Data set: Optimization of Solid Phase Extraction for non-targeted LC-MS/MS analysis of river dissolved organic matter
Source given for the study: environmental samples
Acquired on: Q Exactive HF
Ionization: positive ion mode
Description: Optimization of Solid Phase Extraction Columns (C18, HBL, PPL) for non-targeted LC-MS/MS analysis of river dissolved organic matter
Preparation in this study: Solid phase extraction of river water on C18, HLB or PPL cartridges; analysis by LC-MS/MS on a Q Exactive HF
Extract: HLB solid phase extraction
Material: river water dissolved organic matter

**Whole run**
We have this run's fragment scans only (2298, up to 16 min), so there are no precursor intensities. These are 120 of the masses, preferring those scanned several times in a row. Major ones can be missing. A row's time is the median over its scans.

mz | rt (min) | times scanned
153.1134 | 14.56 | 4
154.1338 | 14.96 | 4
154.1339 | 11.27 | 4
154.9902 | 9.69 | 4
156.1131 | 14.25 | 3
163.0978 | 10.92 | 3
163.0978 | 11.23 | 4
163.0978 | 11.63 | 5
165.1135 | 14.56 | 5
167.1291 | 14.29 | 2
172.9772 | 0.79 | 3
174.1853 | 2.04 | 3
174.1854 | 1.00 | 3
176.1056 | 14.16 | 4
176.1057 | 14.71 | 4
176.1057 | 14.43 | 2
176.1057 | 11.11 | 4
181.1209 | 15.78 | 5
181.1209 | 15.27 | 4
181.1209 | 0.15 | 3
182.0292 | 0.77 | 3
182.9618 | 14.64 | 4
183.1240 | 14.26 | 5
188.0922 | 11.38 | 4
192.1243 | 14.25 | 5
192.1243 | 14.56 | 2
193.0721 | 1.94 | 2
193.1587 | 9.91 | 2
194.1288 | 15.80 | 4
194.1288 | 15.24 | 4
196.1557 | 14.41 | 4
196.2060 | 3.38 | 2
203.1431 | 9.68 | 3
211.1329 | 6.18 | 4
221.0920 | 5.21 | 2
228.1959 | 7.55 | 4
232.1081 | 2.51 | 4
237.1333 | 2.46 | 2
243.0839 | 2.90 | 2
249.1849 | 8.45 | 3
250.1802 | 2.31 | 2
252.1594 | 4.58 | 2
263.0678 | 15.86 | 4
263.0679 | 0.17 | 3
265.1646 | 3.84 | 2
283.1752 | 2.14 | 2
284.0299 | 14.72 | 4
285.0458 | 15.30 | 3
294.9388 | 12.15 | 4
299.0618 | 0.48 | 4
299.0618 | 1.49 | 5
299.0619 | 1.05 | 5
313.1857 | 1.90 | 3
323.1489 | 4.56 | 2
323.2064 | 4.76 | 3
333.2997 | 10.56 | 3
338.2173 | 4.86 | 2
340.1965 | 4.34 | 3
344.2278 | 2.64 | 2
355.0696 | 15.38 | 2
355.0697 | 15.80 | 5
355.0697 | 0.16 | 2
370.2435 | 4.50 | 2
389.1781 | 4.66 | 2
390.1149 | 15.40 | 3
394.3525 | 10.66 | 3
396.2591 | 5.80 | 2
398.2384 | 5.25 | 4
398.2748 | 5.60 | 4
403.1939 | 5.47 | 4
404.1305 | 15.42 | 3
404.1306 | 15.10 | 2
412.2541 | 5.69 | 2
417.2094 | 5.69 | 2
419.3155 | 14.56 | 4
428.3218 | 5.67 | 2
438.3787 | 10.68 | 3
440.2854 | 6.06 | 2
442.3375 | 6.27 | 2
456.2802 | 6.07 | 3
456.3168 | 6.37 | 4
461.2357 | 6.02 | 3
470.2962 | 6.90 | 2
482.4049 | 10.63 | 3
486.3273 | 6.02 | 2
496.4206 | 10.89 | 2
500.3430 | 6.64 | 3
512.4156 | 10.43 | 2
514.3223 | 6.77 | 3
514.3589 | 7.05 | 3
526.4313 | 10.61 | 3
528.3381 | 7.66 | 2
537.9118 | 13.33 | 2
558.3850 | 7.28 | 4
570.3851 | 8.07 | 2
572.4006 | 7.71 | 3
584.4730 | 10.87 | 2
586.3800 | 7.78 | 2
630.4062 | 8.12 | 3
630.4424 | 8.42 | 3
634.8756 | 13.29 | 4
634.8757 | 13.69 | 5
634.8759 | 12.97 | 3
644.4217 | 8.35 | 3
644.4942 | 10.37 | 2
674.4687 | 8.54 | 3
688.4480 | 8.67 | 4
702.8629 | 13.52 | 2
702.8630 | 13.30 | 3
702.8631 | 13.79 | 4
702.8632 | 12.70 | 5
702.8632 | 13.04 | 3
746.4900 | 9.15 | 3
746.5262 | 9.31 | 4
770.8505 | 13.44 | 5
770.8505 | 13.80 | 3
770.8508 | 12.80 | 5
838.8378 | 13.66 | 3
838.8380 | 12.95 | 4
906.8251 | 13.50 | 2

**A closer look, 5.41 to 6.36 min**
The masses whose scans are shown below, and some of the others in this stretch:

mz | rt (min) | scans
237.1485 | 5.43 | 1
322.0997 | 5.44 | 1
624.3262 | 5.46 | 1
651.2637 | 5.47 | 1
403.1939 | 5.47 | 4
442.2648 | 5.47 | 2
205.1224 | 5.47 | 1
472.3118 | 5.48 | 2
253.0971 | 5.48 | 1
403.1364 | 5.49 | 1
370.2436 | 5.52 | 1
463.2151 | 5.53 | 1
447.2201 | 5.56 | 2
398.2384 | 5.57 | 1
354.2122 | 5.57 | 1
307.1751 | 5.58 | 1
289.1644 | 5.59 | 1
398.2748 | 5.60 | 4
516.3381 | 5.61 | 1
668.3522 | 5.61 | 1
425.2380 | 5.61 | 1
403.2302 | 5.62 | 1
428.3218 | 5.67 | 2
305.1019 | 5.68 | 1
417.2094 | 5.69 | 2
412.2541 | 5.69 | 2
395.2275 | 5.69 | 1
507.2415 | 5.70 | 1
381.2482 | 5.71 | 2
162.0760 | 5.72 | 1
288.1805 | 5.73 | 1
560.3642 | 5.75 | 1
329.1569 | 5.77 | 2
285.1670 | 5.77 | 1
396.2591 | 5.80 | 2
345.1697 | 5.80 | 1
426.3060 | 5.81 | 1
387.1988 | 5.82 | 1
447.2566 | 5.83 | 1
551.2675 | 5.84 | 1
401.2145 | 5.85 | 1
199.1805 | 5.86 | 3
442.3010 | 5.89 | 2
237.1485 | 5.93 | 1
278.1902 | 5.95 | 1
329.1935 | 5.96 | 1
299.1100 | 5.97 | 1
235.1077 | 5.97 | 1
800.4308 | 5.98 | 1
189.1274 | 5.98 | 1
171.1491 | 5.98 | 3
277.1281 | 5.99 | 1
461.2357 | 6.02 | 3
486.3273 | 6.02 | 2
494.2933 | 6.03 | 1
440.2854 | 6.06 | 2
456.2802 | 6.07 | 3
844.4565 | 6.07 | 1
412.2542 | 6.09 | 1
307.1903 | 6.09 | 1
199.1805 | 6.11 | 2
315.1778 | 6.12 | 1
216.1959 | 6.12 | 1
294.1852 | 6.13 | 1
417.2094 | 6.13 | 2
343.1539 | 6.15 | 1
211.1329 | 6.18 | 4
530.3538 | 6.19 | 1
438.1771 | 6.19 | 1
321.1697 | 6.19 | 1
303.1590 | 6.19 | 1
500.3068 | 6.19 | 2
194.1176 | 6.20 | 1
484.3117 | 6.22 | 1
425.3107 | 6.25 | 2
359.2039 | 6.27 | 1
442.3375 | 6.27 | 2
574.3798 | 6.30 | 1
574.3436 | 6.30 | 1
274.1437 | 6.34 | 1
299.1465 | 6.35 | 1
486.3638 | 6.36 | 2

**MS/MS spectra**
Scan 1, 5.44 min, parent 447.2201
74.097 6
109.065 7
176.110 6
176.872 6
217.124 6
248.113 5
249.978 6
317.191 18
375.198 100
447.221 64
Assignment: Ion formula C19H36NaO10+; adduct and structure open. This ion alone may not settle the call.

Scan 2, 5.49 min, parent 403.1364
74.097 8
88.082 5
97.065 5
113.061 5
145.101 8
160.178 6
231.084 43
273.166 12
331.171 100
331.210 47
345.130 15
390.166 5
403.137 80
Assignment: Ion formula probably C19H24NaO8+. This ion alone may not settle the call.

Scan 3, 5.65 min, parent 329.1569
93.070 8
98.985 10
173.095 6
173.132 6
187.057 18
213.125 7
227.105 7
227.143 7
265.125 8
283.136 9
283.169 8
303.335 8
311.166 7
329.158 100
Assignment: C14H26NaO7+; most likely C14H26O7 as [M+Na]+. No structure assigned. This ion alone may not settle the call.
Peak formulas, by exact mass:
- 329.158: precursor
- 187.057: C6H12NaO5+
- 173.132: C13H17+
- 93.070: C7H9+

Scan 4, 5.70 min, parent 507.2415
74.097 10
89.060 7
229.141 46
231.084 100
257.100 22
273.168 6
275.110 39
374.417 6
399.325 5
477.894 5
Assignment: C21H40NaO12+; most likely C21H40O12 as [M+Na]+. No structure assigned. This ion alone may not settle the call.
Peak formulas, by exact mass:
- 275.110: C10H20NaO7+
- 273.168: C12H26NaO5+
- 257.100: C10H18NaO6+
- 231.084: C8H16NaO6+
- 229.141: C10H22NaO4+
- 89.060: C4H9O2+

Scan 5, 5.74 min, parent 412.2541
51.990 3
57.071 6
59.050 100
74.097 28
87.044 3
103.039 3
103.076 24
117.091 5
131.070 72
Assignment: Ion formula C18H38NO9+; adduct and structure open.
Peak formulas, by exact mass:
- 131.070: C6H11O3+
- 117.091: C6H13O2+
- 103.076: C5H11O2+
- 59.050: C3H7O+
- 57.071: C4H9+

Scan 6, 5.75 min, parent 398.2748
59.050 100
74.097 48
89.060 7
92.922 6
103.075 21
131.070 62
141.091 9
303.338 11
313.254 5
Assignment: Ion formula C18H40NO8+; adduct and structure open. This ion alone may not settle the call.
Peak formulas, by exact mass:
- 141.091: C8H13O2+
- 131.070: C6H11O3+
- 103.075: C5H11O2+
- 89.060: C4H9O2+
- 59.050: C3H7O+

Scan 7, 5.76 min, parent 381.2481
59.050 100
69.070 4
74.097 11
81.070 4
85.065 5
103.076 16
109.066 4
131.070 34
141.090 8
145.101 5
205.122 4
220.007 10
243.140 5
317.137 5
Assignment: C18H37O8+; most likely C18H36O8 as [M+H]+. No structure assigned.
Peak formulas, by exact mass:
- 205.122: C13H17O2+
- 145.101: C11H13+
- 141.090: C8H13O2+
- 131.070: C6H11O3+
- 109.066: C7H9O+
- 103.076: C5H11O2+
- 85.065: C5H9O+
- 81.070: C6H9+
- 69.070: C5H9+
- 59.050: C3H7O+
Chance of each structure for C18H36O8 [M+H]+:
- 0.18 CC(O)COC(C)COC(C)COC(C)COC(C)COC(C)C(=O)O (in silico)
- 0.05 CC(O)COC(C)COC(C)COC(C)C(=O)OC(C)COC(C)CO
- 0.03 CC(O)COC(C)COC(C)COC(C)COC(C)COCCC(=O)O
- 0.74 not listed

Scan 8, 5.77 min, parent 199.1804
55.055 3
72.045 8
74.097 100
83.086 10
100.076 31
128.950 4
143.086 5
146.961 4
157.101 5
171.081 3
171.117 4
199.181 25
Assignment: C11H23N2O+; most likely C11H22N2O as [M+H]+. No structure assigned.
Peak formulas, by exact mass:
- 199.181: precursor
- 100.076: C5H10NO+
- 83.086: C6H11+
- 74.097: C4H12N+
- 72.045: C3H6NO+
Chance of each structure for C11H22N2O [M+H]+:
- 0.20 3-cyclohexyl-1,1-diethylurea, CCN(CC)C(=O)NC1CCCCC1
- 0.80 not listed

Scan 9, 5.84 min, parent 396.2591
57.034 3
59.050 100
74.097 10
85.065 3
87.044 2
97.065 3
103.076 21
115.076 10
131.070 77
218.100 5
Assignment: C18H38NO8+; most likely C18H34O8 as [M+NH4]+. No structure assigned.
Peak formulas, by exact mass:
- 131.070: C6H11O3+
- 115.076: C6H11O2+
- 103.076: C5H11O2+
- 59.050: C3H7O+

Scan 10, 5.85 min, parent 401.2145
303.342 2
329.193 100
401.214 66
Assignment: Appears at about the same time as scan 9, and together they fit one molecule, C18H34O8, as [M+NH4]+ there and [M+Na]+ here. That would make the ion C18H34NaO8+.
Peak formulas, by exact mass:
- 401.214: precursor
- 329.193: C15H30NaO6+

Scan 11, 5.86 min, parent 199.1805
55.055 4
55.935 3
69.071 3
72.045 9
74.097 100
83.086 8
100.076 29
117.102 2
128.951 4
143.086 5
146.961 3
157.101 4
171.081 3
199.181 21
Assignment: C11H23N2O+; most likely C11H22N2O as [M+H]+. No structure assigned.
Peak formulas, by exact mass:
- 199.181: precursor
- 100.076: C5H10NO+
- 83.086: C6H11+
- 74.097: C4H12N+
- 72.045: C3H6NO+
Chance of each structure for C11H22N2O [M+H]+:
- 0.20 3-cyclohexyl-1,1-diethylurea, CCN(CC)C(=O)NC1CCCCC1
- 0.80 not listed

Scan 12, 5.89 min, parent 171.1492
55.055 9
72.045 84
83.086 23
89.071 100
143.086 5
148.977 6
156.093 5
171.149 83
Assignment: C9H19N2O+; most likely C9H18N2O as [M+H]+. No structure assigned.
Peak formulas, by exact mass:
- 171.149: precursor
- 89.071: C3H9N2O+
- 83.086: C6H11+
- 72.045: C3H6NO+
- 55.055: C4H7+
Chance of each structure for C9H18N2O [M+H]+:
- 0.24 3-Cyclohexyl-1,1-dimethylurea, CN(C)C(=O)NC1CCCCC1
- 0.76 not listed

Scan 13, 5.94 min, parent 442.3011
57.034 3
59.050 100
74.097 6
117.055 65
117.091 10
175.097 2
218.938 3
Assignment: C20H44NO9+; most likely C20H40O9 as [M+NH4]+. No structure assigned.
Peak formulas, by exact mass:
- 117.091: C6H13O2+
- 117.055: C5H9O3+
- 59.050: C3H7O+

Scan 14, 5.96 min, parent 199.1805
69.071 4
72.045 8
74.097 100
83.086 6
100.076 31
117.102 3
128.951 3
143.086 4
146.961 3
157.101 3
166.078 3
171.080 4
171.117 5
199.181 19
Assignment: C11H23N2O+; most likely C11H22N2O as [M+H]+. No structure assigned.
Peak formulas, by exact mass:
- 199.181: precursor
- 100.076: C5H10NO+
- 83.086: C6H11+
- 74.097: C4H12N+
- 72.045: C3H6NO+
Chance of each structure for C11H22N2O [M+H]+:
- 0.46 3-cyclohexyl-1,1-diethylurea, CCN(CC)C(=O)NC1CCCCC1
- 0.54 not listed

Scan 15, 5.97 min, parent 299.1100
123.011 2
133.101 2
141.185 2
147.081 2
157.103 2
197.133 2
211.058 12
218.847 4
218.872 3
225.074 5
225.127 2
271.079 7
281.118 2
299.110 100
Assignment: Tentatively Triethyl citrate, CCOC(=O)CC(O)(CC(=O)OCC)C(=O)OCC or a related isomer (C12H20O7, [M+Na]+).
Peak formulas, by exact mass:
- 299.110: precursor
- 271.079: C10H16NaO7+
- 225.074: C9H14NaO5+
- 211.058: C8H12NaO5+
- 147.081: C10H11O+
- 133.101: C10H13+
Chance of each structure for C12H20O7 [M+Na]+:
- 0.39 Triethyl citrate, CCOC(=O)CC(O)(CC(=O)OCC)C(=O)OCC
- 0.61 not listed

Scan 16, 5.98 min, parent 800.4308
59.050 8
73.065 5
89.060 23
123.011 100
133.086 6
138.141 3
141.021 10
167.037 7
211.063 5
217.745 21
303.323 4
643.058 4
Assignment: Small ions: 133.086 C6H13O3+, 89.060 C4H9O2+.

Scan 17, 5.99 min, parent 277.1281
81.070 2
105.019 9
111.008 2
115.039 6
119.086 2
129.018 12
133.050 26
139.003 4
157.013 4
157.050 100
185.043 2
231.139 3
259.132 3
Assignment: Comes out with scan 15, and the two masses fit one molecule, C12H20O7, as [M+Na]+ there and [M+H]+ here. [M+H]+ of Triethyl citrate (C12H20O7); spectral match. C(=O)(OCC)C(O)(CC(=O)OCC)CC(=O)OCC.
Peak formulas, by exact mass:
- 157.050: C7H9O4+
- 133.050: C5H9O4+
- 129.018: C5H5O4+
- 115.039: C5H7O3+
- 111.008: C5H3O3+
- 105.019: C3H5O4+

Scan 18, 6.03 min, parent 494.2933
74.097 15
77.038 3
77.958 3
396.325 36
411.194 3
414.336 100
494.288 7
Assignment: Ion formula probably C27H44NO5S+.
Peak formulas, by exact mass:
- 414.336: C27H44NO2+
- 74.097: C4H12N+

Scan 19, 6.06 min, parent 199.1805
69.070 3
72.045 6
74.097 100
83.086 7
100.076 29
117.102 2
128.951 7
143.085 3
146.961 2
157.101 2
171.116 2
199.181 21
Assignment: C11H23N2O+; most likely C11H22N2O as [M+H]+. No structure assigned.
Peak formulas, by exact mass:
- 199.181: precursor
- 100.076: C5H10NO+
- 83.086: C6H11+
- 74.097: C4H12N+
- 72.045: C3H6NO+
Chance of each structure for C11H22N2O [M+H]+:
- 0.20 3-cyclohexyl-1,1-diethylurea, CCN(CC)C(=O)NC1CCCCC1
- 0.80 not listed

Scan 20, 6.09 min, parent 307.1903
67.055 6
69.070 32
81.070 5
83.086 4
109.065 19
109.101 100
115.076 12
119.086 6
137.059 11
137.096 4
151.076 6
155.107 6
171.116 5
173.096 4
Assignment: Ion formula C18H27O4+; adduct and structure open.
Peak formulas, by exact mass:
- 173.096: C12H13O+
- 155.107: C9H15O2+
- 151.076: C9H11O2+
- 137.059: C8H9O2+
- 119.086: C9H11+
- 115.076: C6H11O2+
- 109.101: C8H13+
- 109.065: C7H9O+
- 83.086: C6H11+
- 81.070: C6H9+
- 69.070: C5H9+
- 67.055: C5H7+
Chance of each structure for C18H26O4 [M+H]+:
- 0.11 CC(=O)C=CC=C(C)C(=O)CC12OC1(C)CC(O)CC2(C)C
- 0.89 not listed

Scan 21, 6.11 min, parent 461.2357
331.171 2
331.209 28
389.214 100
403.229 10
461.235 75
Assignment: C20H38NaO10+; most likely C20H38O10 as [M+Na]+. No structure assigned. Likely class: Carboxylic acids and derivatives.
Peak formulas, by exact mass:
- 461.235: precursor
- 389.214: C17H34NaO8+
- 331.209: C15H32NaO6+
Chance of each structure for C20H38O10 [M+Na]+:
- 0.12 CC(COC(C)COC(C)COC(C)COC(C)COC(C)C(=O)O)OCC(=O)O (in silico)
- 0.07 C=CCOCCOCCOCCOCCOCCOCCOCCOCCC(=O)O
- 0.81 not listed

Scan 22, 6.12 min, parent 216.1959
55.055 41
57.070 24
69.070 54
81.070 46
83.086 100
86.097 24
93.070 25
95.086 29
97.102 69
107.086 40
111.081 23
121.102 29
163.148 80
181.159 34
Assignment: Ion formula C12H26NO2+; adduct and structure open.
Peak formulas, by exact mass:
- 181.159: C12H21O+
- 163.148: C12H19+
- 121.102: C9H13+
- 111.081: C7H11O+
- 107.086: C8H11+
- 97.102: C7H13+
- 95.086: C7H11+
- 93.070: C7H9+
- 86.097: C5H12N+
- 83.086: C6H11+
- 81.070: C6H9+
- 69.070: C5H9+
- 57.070: C4H9+
- 55.055: C4H7+

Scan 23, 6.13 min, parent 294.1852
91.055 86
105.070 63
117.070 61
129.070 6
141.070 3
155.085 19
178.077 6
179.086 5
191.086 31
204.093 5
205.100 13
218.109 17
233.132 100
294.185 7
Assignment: Ion formula C20H24NO+; adduct and structure open. Likely class: Dibenzocycloheptenes.
Peak formulas, by exact mass:
- 294.185: precursor
- 233.132: C18H17+
- 218.109: C17H14+•
- 191.086: C15H11+
- 179.086: C14H11+
- 155.085: C12H11+
- 129.070: C10H9+
- 117.070: C9H9+
- 105.070: C8H9+
- 91.055: C7H7+

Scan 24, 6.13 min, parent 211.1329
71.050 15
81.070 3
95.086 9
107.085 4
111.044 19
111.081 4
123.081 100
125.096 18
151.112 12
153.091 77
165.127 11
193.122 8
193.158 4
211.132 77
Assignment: Ion formula C12H19O3+; adduct and structure open.
Peak formulas, by exact mass:
- 211.132: precursor
- 193.122: C12H17O2+
- 165.127: C11H17O+
- 153.091: C9H13O2+
- 151.112: C10H15O+
- 125.096: C8H13O+
- 123.081: C8H11O+
- 111.044: C6H7O2+
- 107.085: C8H11+
- 95.086: C7H11+
- 71.050: C4H7O+

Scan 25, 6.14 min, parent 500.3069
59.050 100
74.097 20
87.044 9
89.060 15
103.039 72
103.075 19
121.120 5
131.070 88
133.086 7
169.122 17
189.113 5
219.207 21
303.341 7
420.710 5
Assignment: C22H46NO11+; most likely C22H42O11 as [M+NH4]+. No structure assigned.
Peak formulas, by exact mass:
- 189.113: C9H17O4+
- 169.122: C10H17O2+
- 133.086: C6H13O3+
- 131.070: C6H11O3+
- 103.075: C5H11O2+
- 103.039: C4H7O3+
- 89.060: C4H9O2+
- 87.044: C4H7O2+
- 59.050: C3H7O+

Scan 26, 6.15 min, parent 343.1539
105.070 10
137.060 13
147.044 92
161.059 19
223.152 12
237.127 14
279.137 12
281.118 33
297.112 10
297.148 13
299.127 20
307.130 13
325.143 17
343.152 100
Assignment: Neutral losses: H2O to 325.143, CH2O2 to 297.148, C2H6O to 297.112. Tentative formulas, best first: C20H23O5+ 0.95. Under C20H23O5+: assigned product ions: 325.143 C20H21O4+, 297.112 C18H17O4+, 281.118 C18H17O3+, 237.127 C17H17O+, 161.059 C10H9O2+, 147.044 C9H7O2+, 137.060 C8H9O2+, 105.070 C8H9+.

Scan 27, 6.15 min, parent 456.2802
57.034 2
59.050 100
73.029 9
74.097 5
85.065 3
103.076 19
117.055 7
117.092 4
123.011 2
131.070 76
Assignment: Elutes with scan 21, and the two masses fit one molecule, C20H38O10, as [M+Na]+ there and [M+NH4]+ here. So this ion is probably C20H42NO10+.
Peak formulas, by exact mass:
- 131.070: C6H11O3+
- 117.055: C5H9O3+
- 103.076: C5H11O2+
- 73.029: C3H5O2+
- 59.050: C3H7O+

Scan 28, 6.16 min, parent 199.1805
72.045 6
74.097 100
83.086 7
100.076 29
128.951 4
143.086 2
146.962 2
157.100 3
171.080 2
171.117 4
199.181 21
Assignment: C11H23N2O+; most likely C11H22N2O as [M+H]+. No structure assigned.
Peak formulas, by exact mass:
- 199.181: precursor
- 100.076: C5H10NO+
- 83.086: C6H11+
- 74.097: C4H12N+
- 72.045: C3H6NO+
Chance of each structure for C11H22N2O [M+H]+:
- 0.20 3-cyclohexyl-1,1-diethylurea, CCN(CC)C(=O)NC1CCCCC1
- 0.80 not listed

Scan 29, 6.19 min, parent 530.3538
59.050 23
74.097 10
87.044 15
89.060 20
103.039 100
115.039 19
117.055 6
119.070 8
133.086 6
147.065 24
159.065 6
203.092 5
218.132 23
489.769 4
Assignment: C24H52NO11+; most likely C24H48O11 as [M+NH4]+. No structure assigned.
Peak formulas, by exact mass:
- 203.092: C9H15O5+
- 159.065: C7H11O4+
- 147.065: C6H11O4+
- 133.086: C6H13O3+
- 119.070: C5H11O3+
- 117.055: C5H9O3+
- 115.039: C5H7O3+
- 103.039: C4H7O3+
- 89.060: C4H9O2+
- 87.044: C4H7O2+
- 59.050: C3H7O+
Chance of each structure for C24H48O11 [M+NH4]+:
- 0.18 CCOCCOCCOCCOCCOCCOCCOCCOCCOCC(=O)OC(C)(C)C
- 0.03 COCCOCCOCCOCCOCCOCCOCCOCCOCCC(=O)OC(C)(C)C
- 0.79 not listed

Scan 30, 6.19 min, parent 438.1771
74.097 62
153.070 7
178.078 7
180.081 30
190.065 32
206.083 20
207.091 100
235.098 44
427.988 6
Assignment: Ion formula probably C22H24N5O5+.
Peak formulas, by exact mass:
- 235.098: C14H11N4+
- 207.091: C14H11N2+
- 206.083: C14H10N2+•
- 190.065: C14H8N+
- 180.081: C13H10N+
- 153.070: C12H9+
- 74.097: C4H12N+

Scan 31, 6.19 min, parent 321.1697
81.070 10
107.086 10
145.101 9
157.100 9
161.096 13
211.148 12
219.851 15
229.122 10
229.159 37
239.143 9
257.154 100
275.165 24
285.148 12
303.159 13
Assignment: C18H25O5+; most likely C18H24O5 as [M+H]+. No structure assigned.
Peak formulas, by exact mass:
- 303.159: C18H23O4+
- 285.148: C18H21O3+
- 275.165: C17H23O3+
- 257.154: C17H21O2+
- 239.143: C17H19O+
- 229.159: C16H21O+
- 211.148: C16H19+
- 161.096: C11H13O+
- 145.101: C11H13+
- 107.086: C8H11+
- 81.070: C6H9+
Chance of each structure for C18H24O5 [M+H]+:
- 0.08 CC12CC(=O)C3C(CCC(=O)C3(C)CCC(=O)O)C1CCC2=O
- 0.04 C=C1CC23CC4C5(CC(O)C(O)C4(C)C(=O)O5)C2CCC1(O)C3 (in silico)
- 0.88 not listed

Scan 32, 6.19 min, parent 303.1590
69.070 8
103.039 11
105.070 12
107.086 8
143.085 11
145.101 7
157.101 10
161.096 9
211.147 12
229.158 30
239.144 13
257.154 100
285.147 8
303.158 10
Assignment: Elutes with scan 31, and the two masses fit one molecule, C18H24O5, as [M+H]+ there and [M+H-H2O]+ here. The ion is then C18H23O4+.
Peak formulas, by exact mass:
- 303.158: precursor
- 257.154: C17H21O2+
- 239.144: C17H19O+
- 229.158: C16H21O+
- 161.096: C11H13O+
- 157.101: C12H13+
- 145.101: C11H13+
- 143.085: C11H11+
- 107.086: C8H11+
- 105.070: C8H9+
- 103.039: C4H7O3+
- 69.070: C5H9+

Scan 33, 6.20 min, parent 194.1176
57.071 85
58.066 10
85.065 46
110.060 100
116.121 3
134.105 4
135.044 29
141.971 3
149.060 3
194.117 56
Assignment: C11H16NO2+; most likely C11H15NO2 as [M+H]+. No structure assigned.
Peak formulas, by exact mass:
- 194.117: precursor
- 135.044: C8H7O2+
- 110.060: C6H8NO+
- 85.065: C5H9O+
- 58.066: C3H8N+
- 57.071: C4H9+
Chance of each structure for C11H15NO2 [M+H]+:
- 0.10 N-(2-hydroxyphenyl)-3-methylbutanamide, CC(C)CC(=O)Nc1ccccc1O
- 0.90 not listed

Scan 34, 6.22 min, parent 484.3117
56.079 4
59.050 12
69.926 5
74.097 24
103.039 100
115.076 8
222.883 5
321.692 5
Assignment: Small ions: 115.076 C6H11O2+, 103.039 C4H7O3+. Tentative formulas, best first: C22H46NO10+ 0.38.

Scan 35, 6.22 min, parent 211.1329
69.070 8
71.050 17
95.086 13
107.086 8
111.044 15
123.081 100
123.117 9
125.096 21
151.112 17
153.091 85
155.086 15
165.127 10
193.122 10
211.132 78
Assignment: Ion formula C12H19O3+; adduct and structure open.
Peak formulas, by exact mass:
- 211.132: precursor
- 193.122: C12H17O2+
- 165.127: C11H17O+
- 153.091: C9H13O2+
- 151.112: C10H15O+
- 125.096: C8H13O+
- 123.117: C9H15+
- 123.081: C8H11O+
- 111.044: C6H7O2+
- 107.086: C8H11+
- 95.086: C7H11+
- 71.050: C4H7O+
- 69.070: C5H9+

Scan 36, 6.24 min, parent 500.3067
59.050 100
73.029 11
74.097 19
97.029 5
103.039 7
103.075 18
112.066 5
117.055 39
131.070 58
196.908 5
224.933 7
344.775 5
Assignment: C22H46NO11+; most likely C22H42O11 as [M+NH4]+. No structure assigned.
Peak formulas, by exact mass:
- 131.070: C6H11O3+
- 117.055: C5H9O3+
- 103.075: C5H11O2+
- 103.039: C4H7O3+
- 97.029: C5H5O2+
- 73.029: C3H5O2+
- 59.050: C3H7O+

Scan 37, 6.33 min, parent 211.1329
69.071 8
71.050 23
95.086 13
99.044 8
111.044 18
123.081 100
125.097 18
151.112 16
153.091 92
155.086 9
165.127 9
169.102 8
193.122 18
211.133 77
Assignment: Ion formula C12H19O3+; adduct and structure open.
Peak formulas, by exact mass:
- 211.133: precursor
- 193.122: C12H17O2+
- 165.127: C11H17O+
- 153.091: C9H13O2+
- 151.112: C10H15O+
- 125.097: C8H13O+
- 123.081: C8H11O+
- 111.044: C6H7O2+
- 99.044: C5H7O2+
- 95.086: C7H11+
- 71.050: C4H7O+
- 69.071: C5H9+

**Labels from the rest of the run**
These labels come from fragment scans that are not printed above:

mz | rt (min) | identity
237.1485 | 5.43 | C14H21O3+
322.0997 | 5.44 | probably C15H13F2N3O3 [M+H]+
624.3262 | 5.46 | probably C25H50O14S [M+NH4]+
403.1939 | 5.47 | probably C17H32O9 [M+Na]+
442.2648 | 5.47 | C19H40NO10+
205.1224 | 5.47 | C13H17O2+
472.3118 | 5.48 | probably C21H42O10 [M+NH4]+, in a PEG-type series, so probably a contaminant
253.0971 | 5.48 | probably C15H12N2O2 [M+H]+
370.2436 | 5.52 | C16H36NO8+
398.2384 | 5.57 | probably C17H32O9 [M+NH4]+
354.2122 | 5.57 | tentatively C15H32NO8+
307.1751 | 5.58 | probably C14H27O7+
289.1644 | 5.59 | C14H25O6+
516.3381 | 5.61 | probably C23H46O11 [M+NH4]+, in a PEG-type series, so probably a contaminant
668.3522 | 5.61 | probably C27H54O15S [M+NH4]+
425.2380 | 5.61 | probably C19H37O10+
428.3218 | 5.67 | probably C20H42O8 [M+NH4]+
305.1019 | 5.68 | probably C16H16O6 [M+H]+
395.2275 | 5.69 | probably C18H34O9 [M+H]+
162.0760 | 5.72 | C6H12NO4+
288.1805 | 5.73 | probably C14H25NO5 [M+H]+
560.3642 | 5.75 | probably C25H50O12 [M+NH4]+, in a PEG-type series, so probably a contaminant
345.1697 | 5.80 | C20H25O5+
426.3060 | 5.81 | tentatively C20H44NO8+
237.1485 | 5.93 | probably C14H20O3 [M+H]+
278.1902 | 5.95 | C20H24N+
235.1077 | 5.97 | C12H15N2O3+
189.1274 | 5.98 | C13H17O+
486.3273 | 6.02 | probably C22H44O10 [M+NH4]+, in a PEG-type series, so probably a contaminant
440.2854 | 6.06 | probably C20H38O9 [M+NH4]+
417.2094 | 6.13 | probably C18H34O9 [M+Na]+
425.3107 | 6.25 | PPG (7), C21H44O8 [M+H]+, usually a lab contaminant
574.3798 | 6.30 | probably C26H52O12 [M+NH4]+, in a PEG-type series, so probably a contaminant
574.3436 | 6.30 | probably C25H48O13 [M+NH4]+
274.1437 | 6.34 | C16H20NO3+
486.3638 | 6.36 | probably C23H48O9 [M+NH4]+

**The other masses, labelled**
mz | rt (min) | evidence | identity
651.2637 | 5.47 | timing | probably [M+2Na-H]+ of the molecule that gives 624.3262 (C25H50O14S)
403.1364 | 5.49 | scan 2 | tentatively C19H24NaO8+
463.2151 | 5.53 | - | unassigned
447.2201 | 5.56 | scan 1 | probably C19H36NaO10+
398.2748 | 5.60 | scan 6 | probably C18H40NO8+, in a PEG-type series, so probably a contaminant
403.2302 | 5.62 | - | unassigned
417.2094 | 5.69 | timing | probably [M+Na]+ of the molecule that gives 395.2275 (C18H34O9)
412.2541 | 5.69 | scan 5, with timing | probably [M+NH4]+ of the molecule that gives 395.2275 (C18H34O9)
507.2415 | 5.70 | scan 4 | probably C21H40O12 [M+Na]+
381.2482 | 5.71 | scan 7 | probably C18H36O8 [M+H]+
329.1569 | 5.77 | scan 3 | probably C14H26O7 [M+Na]+
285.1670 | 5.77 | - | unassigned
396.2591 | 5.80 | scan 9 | probably C18H34O8 [M+NH4]+
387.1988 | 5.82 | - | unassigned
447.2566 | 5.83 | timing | probably [M+Na]+ of the molecule that gives 442.3010 (C20H40O9), in a PEG-type series, so probably a contaminant
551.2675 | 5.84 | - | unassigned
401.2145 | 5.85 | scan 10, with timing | probably [M+Na]+ of the molecule that gives 396.2591 (C18H34O8)
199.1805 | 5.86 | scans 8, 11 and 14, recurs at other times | probably C11H22N2O [M+H]+ (perhaps background, or a peak's tail)
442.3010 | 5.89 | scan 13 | probably C20H40O9 [M+NH4]+, in a PEG-type series, so probably a contaminant
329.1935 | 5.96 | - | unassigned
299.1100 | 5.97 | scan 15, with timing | probably [M+Na]+ of the molecule that gives 277.1281 (putatively Triethyl citrate), usually a lab contaminant
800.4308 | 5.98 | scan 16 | unassigned
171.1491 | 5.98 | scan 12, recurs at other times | probably C9H18N2O [M+H]+ (perhaps background, or a peak's tail)
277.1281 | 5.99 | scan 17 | putatively Triethyl citrate, C12H20O7 [M+H]+, usually a lab contaminant
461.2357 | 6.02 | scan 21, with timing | probably [M+Na]+ of the molecule that gives 456.2802 (C20H38O10)
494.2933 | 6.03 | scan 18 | tentatively C27H44NO5S+
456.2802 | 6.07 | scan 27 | probably C20H38O10 [M+NH4]+
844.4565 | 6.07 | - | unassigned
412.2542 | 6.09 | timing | probably [M+NH4]+ of the molecule that gives 417.2094 (C18H34O9)
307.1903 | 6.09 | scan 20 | C18H27O4+
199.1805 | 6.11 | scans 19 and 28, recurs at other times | probably C11H22N2O [M+H]+ (perhaps background, or a peak's tail)
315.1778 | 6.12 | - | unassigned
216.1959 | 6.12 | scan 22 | C12H26NO2+
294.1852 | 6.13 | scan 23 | C20H24NO+
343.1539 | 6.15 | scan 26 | unassigned
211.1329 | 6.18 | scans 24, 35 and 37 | C12H19O3+
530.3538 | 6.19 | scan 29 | probably C24H48O11 [M+NH4]+, in a PEG-type series, so probably a contaminant
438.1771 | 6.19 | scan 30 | tentatively C22H24N5O5+
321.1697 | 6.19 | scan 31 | probably C18H24O5 [M+H]+
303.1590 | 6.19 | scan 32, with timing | probably [M+H-H2O]+ of the molecule that gives 321.1697 (C18H24O5)
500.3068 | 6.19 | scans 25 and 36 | probably C22H42O11 [M+NH4]+
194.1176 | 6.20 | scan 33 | probably C11H15NO2 [M+H]+
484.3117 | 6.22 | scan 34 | unassigned
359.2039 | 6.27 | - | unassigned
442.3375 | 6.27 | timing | probably [M+NH4]+ of the molecule that gives 425.3107 (PPG (7)), usually a lab contaminant
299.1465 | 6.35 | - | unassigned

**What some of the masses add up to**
- At 5.46 min, 2 masses probably come from one molecule, C25H50O14S: 624.3262 [M+NH4]+ and 651.2637 [M+2Na-H]+.
- At 5.69 min, 3 masses probably come from one molecule, C18H34O9: 395.2275 [M+H]+, 417.2094 [M+Na]+ and 412.2541 [M+NH4]+.
- At 5.80 min, 2 masses probably come from one molecule, C18H34O8: 396.2591 [M+NH4]+ and 401.2145 [M+Na]+.
- At 5.89 min, 2 masses probably come from one molecule, C20H40O9, in a PEG-type series, so probably a contaminant: 442.3010 [M+NH4]+ and 447.2566 [M+Na]+.
- At 5.99 min, 2 masses probably come from one molecule, putatively Triethyl citrate (C12H20O7), usually a lab contaminant: 277.1281 [M+H]+ and 299.1100 [M+Na]+.
- At 6.07 min, 2 masses probably come from one molecule, C20H38O10: 456.2802 [M+NH4]+ and 461.2357 [M+Na]+.
- At 6.13 min, 2 masses probably come from one molecule, C18H34O9: 417.2094 [M+Na]+ and 412.2542 [M+NH4]+.
- At 6.19 min, 2 masses probably come from one molecule, C18H24O5: 321.1697 [M+H]+ and 303.1590 [M+H-H2O]+.
- At 6.25 min, 2 masses probably come from one molecule, PPG (7) (C21H44O8), usually a lab contaminant: 425.3107 [M+H]+ and 442.3375 [M+NH4]+.